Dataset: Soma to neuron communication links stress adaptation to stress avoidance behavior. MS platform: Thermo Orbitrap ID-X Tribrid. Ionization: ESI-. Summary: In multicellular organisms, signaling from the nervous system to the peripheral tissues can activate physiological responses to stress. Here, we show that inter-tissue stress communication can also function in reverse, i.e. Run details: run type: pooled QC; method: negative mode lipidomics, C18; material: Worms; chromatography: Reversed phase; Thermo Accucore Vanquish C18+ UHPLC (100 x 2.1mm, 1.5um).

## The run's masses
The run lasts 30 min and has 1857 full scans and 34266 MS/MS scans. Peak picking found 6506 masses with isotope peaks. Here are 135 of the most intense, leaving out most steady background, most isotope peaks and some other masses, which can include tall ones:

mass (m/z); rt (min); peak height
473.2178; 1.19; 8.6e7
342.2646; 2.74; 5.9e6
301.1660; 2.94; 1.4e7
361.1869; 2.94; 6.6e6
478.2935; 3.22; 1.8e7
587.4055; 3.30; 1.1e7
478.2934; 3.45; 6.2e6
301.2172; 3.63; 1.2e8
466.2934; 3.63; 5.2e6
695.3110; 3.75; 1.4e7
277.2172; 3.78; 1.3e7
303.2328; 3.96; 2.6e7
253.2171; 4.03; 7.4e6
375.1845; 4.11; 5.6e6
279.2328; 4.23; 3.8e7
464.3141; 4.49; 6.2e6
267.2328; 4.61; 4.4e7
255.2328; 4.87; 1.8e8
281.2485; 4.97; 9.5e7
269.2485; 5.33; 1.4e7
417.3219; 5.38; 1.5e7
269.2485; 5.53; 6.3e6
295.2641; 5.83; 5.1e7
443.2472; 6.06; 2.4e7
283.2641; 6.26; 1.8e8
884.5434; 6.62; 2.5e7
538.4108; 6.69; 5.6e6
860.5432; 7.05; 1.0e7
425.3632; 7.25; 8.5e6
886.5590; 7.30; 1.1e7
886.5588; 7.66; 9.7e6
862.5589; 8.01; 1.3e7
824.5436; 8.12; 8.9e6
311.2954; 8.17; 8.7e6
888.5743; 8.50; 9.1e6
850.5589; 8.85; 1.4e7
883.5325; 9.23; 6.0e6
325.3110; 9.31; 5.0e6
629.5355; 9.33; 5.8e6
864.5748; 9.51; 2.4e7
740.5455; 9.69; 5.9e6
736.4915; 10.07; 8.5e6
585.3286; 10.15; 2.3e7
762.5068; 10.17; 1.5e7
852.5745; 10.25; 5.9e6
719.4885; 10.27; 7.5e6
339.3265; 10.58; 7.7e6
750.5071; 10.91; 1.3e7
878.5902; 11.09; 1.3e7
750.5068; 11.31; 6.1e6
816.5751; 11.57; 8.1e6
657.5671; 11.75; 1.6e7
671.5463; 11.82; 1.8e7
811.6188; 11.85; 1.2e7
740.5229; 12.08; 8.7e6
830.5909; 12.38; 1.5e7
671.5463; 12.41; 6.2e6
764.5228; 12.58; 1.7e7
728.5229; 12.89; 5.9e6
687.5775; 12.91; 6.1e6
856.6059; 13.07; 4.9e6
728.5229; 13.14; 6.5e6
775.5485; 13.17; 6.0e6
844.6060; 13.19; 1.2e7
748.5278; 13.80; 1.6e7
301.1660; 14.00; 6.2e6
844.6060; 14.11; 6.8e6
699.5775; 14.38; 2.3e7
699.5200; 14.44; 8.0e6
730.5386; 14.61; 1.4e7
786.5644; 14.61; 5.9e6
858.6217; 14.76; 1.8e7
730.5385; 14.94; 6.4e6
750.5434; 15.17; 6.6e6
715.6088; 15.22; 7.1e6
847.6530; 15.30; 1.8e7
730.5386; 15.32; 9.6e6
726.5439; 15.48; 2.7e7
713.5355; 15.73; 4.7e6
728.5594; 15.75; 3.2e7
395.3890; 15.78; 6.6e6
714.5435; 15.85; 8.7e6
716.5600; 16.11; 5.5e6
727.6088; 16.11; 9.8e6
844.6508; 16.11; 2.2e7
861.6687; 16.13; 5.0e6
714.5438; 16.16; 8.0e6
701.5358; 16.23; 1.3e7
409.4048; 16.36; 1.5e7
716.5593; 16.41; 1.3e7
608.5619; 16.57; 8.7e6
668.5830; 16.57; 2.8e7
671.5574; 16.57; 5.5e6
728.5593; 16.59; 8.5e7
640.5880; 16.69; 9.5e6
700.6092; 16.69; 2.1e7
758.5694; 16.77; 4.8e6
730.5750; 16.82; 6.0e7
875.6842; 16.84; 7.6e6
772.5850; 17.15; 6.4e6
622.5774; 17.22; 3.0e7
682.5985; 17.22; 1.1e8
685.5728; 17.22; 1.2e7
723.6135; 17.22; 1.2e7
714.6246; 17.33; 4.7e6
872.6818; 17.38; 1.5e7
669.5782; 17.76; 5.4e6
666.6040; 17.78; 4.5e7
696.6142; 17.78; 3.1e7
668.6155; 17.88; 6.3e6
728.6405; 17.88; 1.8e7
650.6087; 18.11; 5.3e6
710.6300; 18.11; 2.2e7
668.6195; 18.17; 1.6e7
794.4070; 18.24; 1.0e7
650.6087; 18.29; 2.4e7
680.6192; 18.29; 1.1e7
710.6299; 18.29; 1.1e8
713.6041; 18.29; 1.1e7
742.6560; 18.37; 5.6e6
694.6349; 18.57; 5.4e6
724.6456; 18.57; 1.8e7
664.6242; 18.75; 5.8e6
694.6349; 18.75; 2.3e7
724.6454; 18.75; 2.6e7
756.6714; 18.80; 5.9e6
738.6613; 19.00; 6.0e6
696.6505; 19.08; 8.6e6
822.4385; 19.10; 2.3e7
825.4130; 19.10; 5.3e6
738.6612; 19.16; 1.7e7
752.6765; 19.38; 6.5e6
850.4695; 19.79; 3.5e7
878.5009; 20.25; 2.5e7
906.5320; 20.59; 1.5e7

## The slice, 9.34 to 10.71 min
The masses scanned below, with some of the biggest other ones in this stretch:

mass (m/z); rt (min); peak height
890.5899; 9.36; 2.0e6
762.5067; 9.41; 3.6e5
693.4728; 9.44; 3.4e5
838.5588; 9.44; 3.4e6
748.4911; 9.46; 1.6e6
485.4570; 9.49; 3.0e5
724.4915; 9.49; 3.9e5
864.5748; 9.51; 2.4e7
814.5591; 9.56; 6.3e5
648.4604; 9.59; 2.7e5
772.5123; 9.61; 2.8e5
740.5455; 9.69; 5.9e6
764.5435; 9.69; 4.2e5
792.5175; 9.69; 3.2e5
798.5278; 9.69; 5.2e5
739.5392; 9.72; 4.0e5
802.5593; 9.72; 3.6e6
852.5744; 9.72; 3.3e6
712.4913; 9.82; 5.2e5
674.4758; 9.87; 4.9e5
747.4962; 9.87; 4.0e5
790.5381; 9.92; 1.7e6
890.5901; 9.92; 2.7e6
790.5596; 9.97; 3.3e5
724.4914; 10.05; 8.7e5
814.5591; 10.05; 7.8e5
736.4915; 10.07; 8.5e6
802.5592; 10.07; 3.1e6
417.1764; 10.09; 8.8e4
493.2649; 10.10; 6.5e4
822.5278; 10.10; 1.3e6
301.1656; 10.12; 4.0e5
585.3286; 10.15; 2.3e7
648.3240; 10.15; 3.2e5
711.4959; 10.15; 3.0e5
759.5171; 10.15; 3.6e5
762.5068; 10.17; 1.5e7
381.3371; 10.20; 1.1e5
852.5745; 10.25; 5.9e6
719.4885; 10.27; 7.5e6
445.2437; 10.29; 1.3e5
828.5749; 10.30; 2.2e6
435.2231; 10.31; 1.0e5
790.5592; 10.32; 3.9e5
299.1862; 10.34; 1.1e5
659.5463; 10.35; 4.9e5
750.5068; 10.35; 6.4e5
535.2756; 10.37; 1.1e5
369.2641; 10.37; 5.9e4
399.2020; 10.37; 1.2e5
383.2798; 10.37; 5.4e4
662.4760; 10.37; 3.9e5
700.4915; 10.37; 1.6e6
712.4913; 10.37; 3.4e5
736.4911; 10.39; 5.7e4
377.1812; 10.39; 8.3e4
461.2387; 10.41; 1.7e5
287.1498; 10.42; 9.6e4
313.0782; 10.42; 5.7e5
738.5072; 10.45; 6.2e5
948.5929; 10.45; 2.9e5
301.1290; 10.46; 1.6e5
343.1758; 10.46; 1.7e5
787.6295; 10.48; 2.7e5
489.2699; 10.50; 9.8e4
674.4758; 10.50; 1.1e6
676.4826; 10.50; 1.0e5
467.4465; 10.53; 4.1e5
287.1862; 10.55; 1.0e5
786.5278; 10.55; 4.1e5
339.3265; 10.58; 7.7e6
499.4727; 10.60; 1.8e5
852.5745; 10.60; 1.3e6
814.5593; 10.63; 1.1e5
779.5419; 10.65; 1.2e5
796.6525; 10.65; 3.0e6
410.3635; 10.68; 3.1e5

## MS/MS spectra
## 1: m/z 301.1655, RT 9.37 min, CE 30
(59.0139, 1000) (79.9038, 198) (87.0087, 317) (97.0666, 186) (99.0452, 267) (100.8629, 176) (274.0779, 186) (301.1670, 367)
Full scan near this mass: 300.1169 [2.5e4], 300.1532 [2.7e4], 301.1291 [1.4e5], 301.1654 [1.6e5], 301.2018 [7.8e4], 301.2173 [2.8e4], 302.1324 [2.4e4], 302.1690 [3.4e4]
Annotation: Composition C15H25O6-; not identified further.
Assigned peaks:
  m/z 301.1670 C15H25O6- (precursor)
  m/z 99.0452 C5H7O2-
  m/z 97.0666 C6H9O-
  m/z 87.0087 C3H3O3-
  m/z 59.0139 C2H3O2-

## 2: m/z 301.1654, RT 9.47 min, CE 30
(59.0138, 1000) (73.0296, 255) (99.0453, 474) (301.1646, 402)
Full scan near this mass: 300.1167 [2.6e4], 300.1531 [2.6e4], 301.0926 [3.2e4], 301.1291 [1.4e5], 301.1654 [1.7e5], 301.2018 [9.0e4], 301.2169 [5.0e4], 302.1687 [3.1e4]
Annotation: Composition C15H25O6-; not identified further.
Assigned peaks:
  m/z 301.1646 C15H25O6- (precursor)
  m/z 99.0453 C5H7O2-
  m/z 73.0296 C3H5O2-
  m/z 59.0138 C2H3O2-

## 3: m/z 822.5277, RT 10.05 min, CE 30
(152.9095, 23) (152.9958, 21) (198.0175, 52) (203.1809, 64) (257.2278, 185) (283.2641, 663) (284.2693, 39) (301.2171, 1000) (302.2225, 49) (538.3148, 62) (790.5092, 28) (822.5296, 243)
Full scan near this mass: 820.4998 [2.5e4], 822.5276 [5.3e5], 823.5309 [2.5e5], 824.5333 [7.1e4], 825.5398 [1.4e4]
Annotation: Ion C45H77NO10P-, likely [M-H]- of C45H78NO10P; structure open. Likely class: Glycerophospholipids.
Ranked candidates for C45H78NO10P [M-H]-:
  CCC=CCC=CCC=CCC=CCC=CCCCC(=O)OC(COC(=O)CCCCCCCCCCCCCCCCC)COP(=O)(O)OCCNC(=O)OC (in silico): 0.10
  none of these: 0.90
Assigned peaks:
  m/z 822.5296 C45H77NO10P- (precursor)
  m/z 538.3148 C25H49NO9P-
  m/z 301.2171 C20H29O2-
  m/z 283.2641 C18H35O2-
  m/z 257.2278 C19H29-
  m/z 203.1809 C15H23-
  m/z 198.0175 C4H9NO6P-

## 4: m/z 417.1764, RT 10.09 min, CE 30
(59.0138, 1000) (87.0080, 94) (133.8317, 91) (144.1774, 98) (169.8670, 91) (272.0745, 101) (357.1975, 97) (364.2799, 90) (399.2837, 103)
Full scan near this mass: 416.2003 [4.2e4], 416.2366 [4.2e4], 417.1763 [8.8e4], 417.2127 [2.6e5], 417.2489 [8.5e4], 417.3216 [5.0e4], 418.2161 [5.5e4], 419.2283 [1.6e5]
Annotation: Composition C19H29O10-; not identified further. This scan alone may not settle the call. The spectrum may be mixed.
Assigned peaks:
  m/z 87.0080 C3H3O3-
  m/z 59.0138 C2H3O2-

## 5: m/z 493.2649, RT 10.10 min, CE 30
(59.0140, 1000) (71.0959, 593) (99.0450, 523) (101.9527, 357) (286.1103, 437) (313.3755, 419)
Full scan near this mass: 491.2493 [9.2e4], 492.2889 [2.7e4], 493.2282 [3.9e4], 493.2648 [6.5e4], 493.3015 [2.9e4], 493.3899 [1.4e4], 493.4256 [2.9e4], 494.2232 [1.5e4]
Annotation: Ion formula probably C23H41O11-. Another ion of the same compound would help confirm this. Much of the strong signal is not assigned to this ion. The spectrum may be mixed.

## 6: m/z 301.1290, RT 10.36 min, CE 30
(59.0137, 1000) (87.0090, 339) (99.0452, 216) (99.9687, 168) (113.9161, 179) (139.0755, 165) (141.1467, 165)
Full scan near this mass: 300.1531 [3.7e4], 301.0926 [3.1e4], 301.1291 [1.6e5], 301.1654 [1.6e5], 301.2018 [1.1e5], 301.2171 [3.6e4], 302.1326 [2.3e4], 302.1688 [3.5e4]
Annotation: Ion formula probably C14H21O7-. The spectrum may be mixed.
Assigned peaks:
  m/z 139.0755 C8H11O2-
  m/z 99.0452 C5H7O2-
  m/z 87.0090 C3H3O3-
  m/z 59.0137 C2H3O2-

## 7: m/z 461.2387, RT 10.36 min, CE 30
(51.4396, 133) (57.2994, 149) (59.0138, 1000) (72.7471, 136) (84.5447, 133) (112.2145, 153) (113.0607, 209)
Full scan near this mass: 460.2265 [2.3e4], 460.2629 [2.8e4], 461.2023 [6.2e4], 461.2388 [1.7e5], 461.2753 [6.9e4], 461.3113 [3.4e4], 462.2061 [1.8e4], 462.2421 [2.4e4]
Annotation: Composition C22H37O10-; not identified further.
Assigned peaks:
  m/z 113.0607 C6H9O2-
  m/z 59.0138 C2H3O2-

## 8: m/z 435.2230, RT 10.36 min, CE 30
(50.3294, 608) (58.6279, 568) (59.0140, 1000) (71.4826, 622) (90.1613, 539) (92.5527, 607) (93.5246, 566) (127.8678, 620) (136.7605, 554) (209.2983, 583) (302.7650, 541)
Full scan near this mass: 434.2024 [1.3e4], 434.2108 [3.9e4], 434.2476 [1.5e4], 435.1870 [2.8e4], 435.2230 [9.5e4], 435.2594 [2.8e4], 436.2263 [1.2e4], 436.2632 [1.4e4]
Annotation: Ion formula probably C20H35O10-. This scan alone may not settle the call. Much of the strong signal is not assigned to this ion.

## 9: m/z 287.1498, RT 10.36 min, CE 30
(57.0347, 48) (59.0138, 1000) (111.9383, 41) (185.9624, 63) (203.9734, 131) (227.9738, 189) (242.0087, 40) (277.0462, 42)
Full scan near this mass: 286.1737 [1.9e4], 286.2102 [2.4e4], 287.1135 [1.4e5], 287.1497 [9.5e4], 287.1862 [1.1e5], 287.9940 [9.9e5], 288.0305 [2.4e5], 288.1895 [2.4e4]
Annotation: Ion formula probably C14H23O6-. The spectrum may be mixed.
Assigned peaks:
  m/z 59.0138 C2H3O2-
  m/z 57.0347 C3H5O-

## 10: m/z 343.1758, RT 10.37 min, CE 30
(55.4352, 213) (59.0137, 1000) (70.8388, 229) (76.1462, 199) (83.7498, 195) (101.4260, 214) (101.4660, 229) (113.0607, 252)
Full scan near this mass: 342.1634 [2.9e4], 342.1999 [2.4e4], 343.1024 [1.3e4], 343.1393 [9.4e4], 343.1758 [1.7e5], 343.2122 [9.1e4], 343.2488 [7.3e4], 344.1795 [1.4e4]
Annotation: Composition C17H27O7-; not identified further. The spectrum may be mixed.

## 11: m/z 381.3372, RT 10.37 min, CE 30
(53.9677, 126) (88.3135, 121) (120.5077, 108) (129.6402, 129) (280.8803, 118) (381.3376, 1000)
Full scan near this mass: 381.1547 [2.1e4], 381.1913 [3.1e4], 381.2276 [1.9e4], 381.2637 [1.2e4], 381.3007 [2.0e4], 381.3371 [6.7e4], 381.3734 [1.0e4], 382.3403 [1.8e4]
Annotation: Composition C24H45O3-; not identified further. This scan alone may not settle the call. The spectrum may be mixed.

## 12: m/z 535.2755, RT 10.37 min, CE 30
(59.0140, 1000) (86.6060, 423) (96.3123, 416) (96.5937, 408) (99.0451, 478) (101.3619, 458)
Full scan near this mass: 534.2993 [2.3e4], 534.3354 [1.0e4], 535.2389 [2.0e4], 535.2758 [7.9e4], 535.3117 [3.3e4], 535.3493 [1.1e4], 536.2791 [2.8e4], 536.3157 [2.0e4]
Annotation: Composition C25H43O12-; not identified further. Another ion of the same compound would help confirm this. Much of the strong signal is not assigned to this ion.

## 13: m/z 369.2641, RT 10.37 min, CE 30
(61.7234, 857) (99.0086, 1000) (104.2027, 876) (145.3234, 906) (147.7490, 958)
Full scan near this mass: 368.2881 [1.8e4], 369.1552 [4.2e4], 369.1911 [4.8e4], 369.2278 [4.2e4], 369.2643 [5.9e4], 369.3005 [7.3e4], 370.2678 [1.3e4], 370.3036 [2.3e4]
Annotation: Ion formula probably C21H37O5-. This scan alone may not settle the call. The spectrum may be mixed.

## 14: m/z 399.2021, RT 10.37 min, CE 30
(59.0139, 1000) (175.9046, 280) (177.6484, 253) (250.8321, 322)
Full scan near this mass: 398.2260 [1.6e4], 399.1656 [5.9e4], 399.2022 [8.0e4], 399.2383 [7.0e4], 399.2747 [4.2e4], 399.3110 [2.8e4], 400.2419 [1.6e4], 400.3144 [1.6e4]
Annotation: Ion formula probably C20H31O8-. The spectrum may be mixed.
Assigned peaks:
  m/z 59.0139 C2H3O2-

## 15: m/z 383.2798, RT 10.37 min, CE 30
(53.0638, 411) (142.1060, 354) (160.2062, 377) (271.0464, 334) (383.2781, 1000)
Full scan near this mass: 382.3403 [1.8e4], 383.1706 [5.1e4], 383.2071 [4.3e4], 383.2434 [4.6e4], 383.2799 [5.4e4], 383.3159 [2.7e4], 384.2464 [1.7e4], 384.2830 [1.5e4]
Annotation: Ion formula probably C22H39O5-. This scan alone may not settle the call. Much of the strong signal is not assigned to this ion. The spectrum may be mixed.

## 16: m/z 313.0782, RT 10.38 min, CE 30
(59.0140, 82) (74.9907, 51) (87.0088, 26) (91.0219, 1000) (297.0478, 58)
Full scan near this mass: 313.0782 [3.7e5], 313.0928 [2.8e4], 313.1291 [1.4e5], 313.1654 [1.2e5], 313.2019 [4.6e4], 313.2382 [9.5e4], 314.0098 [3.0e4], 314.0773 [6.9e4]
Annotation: Tentative formulas, best first: C11H21O6S2-, score 0.88. The first would be C11H22O6S2 as [M-H]-. If C11H21O6S2-: assigned product ions: 297.0478 C10H17O6S2-, 91.0219 C3H7OS-, 74.9907 C2H3OS-, 59.0140 C2H3O2-. The spectrum may be mixed.

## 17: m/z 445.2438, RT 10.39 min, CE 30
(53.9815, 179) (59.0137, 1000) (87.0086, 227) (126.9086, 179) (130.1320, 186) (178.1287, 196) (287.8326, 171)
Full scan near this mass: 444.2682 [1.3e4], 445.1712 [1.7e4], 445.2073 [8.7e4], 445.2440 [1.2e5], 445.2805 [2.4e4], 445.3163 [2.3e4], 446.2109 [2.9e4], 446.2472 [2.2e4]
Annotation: Ion formula probably C22H37O9-. This scan alone may not settle the call. The spectrum may be mixed.
Assigned peaks:
  m/z 87.0086 C3H3O3-
  m/z 59.0137 C2H3O2-

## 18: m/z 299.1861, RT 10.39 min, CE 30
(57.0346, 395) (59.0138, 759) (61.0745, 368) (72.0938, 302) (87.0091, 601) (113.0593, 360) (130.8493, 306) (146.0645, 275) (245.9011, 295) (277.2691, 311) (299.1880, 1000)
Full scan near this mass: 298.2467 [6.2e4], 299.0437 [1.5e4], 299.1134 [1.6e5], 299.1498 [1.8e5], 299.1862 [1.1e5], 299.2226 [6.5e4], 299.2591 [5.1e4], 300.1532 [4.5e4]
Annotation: Ion formula probably C16H27O5-. This scan alone may not settle the call. The spectrum may be mixed.
Assigned peaks:
  m/z 299.1880 C16H27O5- (precursor)
  m/z 87.0091 C3H3O3-
  m/z 59.0138 C2H3O2-
  m/z 57.0346 C3H5O-

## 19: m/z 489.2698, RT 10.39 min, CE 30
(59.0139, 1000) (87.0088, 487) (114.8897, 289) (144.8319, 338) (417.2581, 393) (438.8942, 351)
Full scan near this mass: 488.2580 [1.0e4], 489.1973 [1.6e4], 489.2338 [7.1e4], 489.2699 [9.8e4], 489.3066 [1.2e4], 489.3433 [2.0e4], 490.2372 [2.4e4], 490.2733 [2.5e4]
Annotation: Ion formula probably C24H41O10-. Another ion of the same compound would help confirm this. The spectrum may be mixed.
Assigned peaks:
  m/z 87.0088 C3H3O3-
  m/z 59.0139 C2H3O2-

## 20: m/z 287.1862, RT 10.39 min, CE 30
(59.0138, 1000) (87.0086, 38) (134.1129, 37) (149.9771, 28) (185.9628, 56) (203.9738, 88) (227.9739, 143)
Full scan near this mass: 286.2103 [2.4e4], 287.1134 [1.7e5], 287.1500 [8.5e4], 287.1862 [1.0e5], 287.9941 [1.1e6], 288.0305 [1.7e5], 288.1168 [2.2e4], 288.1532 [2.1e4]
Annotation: Ion formula probably C15H27O5-. Another ion of the same compound would help confirm this. The spectrum may be mixed.
Assigned peaks:
  m/z 59.0138 C2H3O2-

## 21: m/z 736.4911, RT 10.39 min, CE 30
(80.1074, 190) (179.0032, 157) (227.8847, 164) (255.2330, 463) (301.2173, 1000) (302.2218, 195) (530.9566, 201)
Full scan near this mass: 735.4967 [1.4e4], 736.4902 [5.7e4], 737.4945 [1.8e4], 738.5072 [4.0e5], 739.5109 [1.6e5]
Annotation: A weak lead: PE 36:5, C41H72NO8P, [M-H]-.
Assigned peaks:
  m/z 301.2173 C20H29O2-
  m/z 255.2330 C16H31O2-

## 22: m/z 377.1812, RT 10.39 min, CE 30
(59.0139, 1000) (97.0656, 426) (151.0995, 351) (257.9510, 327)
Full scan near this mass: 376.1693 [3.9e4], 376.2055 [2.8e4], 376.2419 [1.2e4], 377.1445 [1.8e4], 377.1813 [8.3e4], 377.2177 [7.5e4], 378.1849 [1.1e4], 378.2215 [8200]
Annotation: Ion formula probably C17H29O9-. The spectrum may be mixed.
Assigned peaks:
  m/z 97.0656 C6H9O-
  m/z 59.0139 C2H3O2-

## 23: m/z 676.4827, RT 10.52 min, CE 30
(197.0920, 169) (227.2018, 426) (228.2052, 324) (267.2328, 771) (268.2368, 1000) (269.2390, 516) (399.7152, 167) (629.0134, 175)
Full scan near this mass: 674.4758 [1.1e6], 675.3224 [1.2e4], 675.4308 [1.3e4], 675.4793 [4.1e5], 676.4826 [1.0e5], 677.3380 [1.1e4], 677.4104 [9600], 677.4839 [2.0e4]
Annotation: Ion formula probably C36H69NO8P-. What was isolated is the M+2 isotope of that ion.

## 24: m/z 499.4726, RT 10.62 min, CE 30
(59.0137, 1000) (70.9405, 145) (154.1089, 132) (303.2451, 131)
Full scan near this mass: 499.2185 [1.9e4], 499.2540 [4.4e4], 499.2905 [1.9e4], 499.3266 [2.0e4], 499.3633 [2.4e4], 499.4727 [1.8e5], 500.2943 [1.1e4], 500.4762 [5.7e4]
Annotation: Composition C31H63O4-; not identified further.
Assigned peaks:
  m/z 59.0137 C2H3O2-

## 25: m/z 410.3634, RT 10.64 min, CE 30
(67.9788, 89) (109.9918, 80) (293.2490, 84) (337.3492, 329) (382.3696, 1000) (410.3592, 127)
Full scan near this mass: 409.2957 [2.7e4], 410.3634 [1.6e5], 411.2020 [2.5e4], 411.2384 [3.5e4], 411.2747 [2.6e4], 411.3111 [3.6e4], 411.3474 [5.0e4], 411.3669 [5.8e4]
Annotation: Composition C25H48NO3-; not identified further.
Assigned peaks:
  m/z 410.3592 C25H48NO3- (precursor)
  m/z 382.3696 C24H48NO2- (CO lost)
  m/z 293.2490 C19H33O2-

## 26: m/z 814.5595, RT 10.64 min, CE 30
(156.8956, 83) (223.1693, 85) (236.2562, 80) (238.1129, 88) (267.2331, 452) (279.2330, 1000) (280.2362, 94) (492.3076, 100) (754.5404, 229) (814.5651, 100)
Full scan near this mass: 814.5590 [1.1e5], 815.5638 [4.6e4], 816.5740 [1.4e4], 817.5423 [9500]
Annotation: PC 17:1_18:2, C43H80NO8P, [M+HCOO]-; phosphatidylcholine by its class-specific fragments.
Assigned peaks:
  m/z 814.5651 C44H81NO10P- (precursor)
  m/z 754.5404 C42H77NO8P- (C2H4O2 lost)
  m/z 279.2330 C18H31O2-
  m/z 267.2331 C17H31O2-
  m/z 223.1693 C14H23O2-

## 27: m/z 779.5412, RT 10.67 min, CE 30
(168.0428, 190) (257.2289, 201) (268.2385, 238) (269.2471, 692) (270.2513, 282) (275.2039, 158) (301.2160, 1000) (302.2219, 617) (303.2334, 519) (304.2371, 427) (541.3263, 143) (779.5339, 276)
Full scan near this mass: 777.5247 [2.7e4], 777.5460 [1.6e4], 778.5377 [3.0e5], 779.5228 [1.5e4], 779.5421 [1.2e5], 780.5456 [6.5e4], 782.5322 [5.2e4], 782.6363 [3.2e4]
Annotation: Composition C44H77NO8P-; not identified further. What was isolated is the M+1 isotope of that ion.

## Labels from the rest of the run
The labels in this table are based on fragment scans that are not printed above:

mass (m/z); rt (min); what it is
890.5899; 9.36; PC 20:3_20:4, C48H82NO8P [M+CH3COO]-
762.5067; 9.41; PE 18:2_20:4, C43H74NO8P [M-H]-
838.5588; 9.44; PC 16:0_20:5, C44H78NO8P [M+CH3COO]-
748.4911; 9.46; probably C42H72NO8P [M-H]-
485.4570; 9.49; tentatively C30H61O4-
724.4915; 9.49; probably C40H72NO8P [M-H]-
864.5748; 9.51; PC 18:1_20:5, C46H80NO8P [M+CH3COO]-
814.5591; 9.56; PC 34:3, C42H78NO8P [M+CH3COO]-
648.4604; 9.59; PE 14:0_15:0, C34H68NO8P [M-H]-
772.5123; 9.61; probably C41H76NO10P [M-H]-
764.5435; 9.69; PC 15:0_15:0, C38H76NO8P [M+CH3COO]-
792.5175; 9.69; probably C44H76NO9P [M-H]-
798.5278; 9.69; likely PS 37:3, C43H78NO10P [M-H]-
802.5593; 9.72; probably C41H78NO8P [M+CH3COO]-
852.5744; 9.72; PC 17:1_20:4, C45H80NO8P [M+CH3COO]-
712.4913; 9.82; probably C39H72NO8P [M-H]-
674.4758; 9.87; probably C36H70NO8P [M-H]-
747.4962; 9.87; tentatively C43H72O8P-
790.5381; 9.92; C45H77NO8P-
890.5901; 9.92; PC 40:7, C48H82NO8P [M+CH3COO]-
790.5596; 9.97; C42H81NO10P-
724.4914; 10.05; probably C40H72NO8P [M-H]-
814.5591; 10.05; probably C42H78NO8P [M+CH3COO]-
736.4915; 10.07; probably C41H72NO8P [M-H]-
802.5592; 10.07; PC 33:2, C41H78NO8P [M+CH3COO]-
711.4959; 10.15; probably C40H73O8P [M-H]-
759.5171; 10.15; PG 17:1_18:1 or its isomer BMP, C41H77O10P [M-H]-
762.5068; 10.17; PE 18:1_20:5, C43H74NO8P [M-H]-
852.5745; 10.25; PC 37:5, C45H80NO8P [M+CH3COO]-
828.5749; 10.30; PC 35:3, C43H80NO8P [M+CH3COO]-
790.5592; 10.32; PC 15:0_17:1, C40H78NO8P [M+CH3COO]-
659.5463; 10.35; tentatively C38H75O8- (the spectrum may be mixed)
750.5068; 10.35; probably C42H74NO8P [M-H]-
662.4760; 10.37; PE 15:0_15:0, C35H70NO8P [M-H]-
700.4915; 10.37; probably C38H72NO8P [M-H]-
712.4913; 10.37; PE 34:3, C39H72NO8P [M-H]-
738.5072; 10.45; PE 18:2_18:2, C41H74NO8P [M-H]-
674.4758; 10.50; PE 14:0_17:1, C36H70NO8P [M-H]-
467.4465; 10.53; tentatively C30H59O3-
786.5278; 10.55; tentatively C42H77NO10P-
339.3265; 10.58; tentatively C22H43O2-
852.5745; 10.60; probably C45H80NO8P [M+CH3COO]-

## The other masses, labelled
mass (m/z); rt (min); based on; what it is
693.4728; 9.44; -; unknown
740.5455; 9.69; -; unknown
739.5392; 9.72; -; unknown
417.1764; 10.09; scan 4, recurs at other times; probably C19H29O10- (the spectrum may be mixed) (perhaps background, or a peak's tail)
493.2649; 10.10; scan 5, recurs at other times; tentatively C23H41O11- (the spectrum may be mixed) (perhaps background, or a peak's tail)
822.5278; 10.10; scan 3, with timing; probably C45H78NO10P [M-H]-, though it may just be [M-H+HCOONa]- of the molecule that gives 814.5591 (C42H78NO8P)
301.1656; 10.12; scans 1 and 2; C15H25O6-
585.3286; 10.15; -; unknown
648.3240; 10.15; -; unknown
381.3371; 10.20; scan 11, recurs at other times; probably C24H45O3- (the spectrum may be mixed) (perhaps background, or a peak's tail)
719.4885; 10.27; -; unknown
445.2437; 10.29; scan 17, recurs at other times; tentatively C22H37O9- (the spectrum may be mixed) (perhaps background, or a peak's tail)
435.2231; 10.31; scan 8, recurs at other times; tentatively C20H35O10- (the spectrum may be mixed) (perhaps background, or a peak's tail)
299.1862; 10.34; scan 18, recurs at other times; tentatively C16H27O5- (the spectrum may be mixed) (perhaps background, or a peak's tail)
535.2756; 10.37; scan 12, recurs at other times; probably C25H43O12- (the spectrum may be mixed) (perhaps background, or a peak's tail)
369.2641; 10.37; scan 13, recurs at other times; tentatively C21H37O5- (the spectrum may be mixed) (perhaps background, or a peak's tail)
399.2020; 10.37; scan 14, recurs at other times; tentatively C20H31O8- (the spectrum may be mixed) (perhaps background, or a peak's tail)
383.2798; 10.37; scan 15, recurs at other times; tentatively C22H39O5- (the spectrum may be mixed) (perhaps background, or a peak's tail)
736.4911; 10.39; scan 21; tentatively PE 36:5, C41H72NO8P [M-H]-
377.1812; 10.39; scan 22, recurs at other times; tentatively C17H29O9- (the spectrum may be mixed) (perhaps background, or a peak's tail)
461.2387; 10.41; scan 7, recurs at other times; C22H37O10- (perhaps background, or a peak's tail)
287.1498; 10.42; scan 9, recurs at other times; tentatively C14H23O6- (the spectrum may be mixed) (perhaps background, or a peak's tail)
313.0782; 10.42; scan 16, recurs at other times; unknown (perhaps background, or a peak's tail)
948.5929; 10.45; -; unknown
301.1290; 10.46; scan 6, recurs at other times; tentatively C14H21O7- (the spectrum may be mixed) (perhaps background, or a peak's tail)
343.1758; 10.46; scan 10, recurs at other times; probably C17H27O7- (the spectrum may be mixed) (perhaps background, or a peak's tail)
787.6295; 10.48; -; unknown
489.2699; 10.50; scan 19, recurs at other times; tentatively C24H41O10- (the spectrum may be mixed) (perhaps background, or a peak's tail)
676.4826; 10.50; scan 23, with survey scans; probably an isotope peak of 674.4758
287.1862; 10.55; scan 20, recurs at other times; tentatively C15H27O5- (the spectrum may be mixed) (perhaps background, or a peak's tail)
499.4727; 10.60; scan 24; C31H63O4-
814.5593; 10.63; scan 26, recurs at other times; PC 17:1_18:2, C43H80NO8P [M+HCOO]- (perhaps background, or a peak's tail)
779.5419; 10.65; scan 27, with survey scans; probably an isotope peak of 778.5383
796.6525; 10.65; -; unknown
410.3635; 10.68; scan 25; C25H48NO3-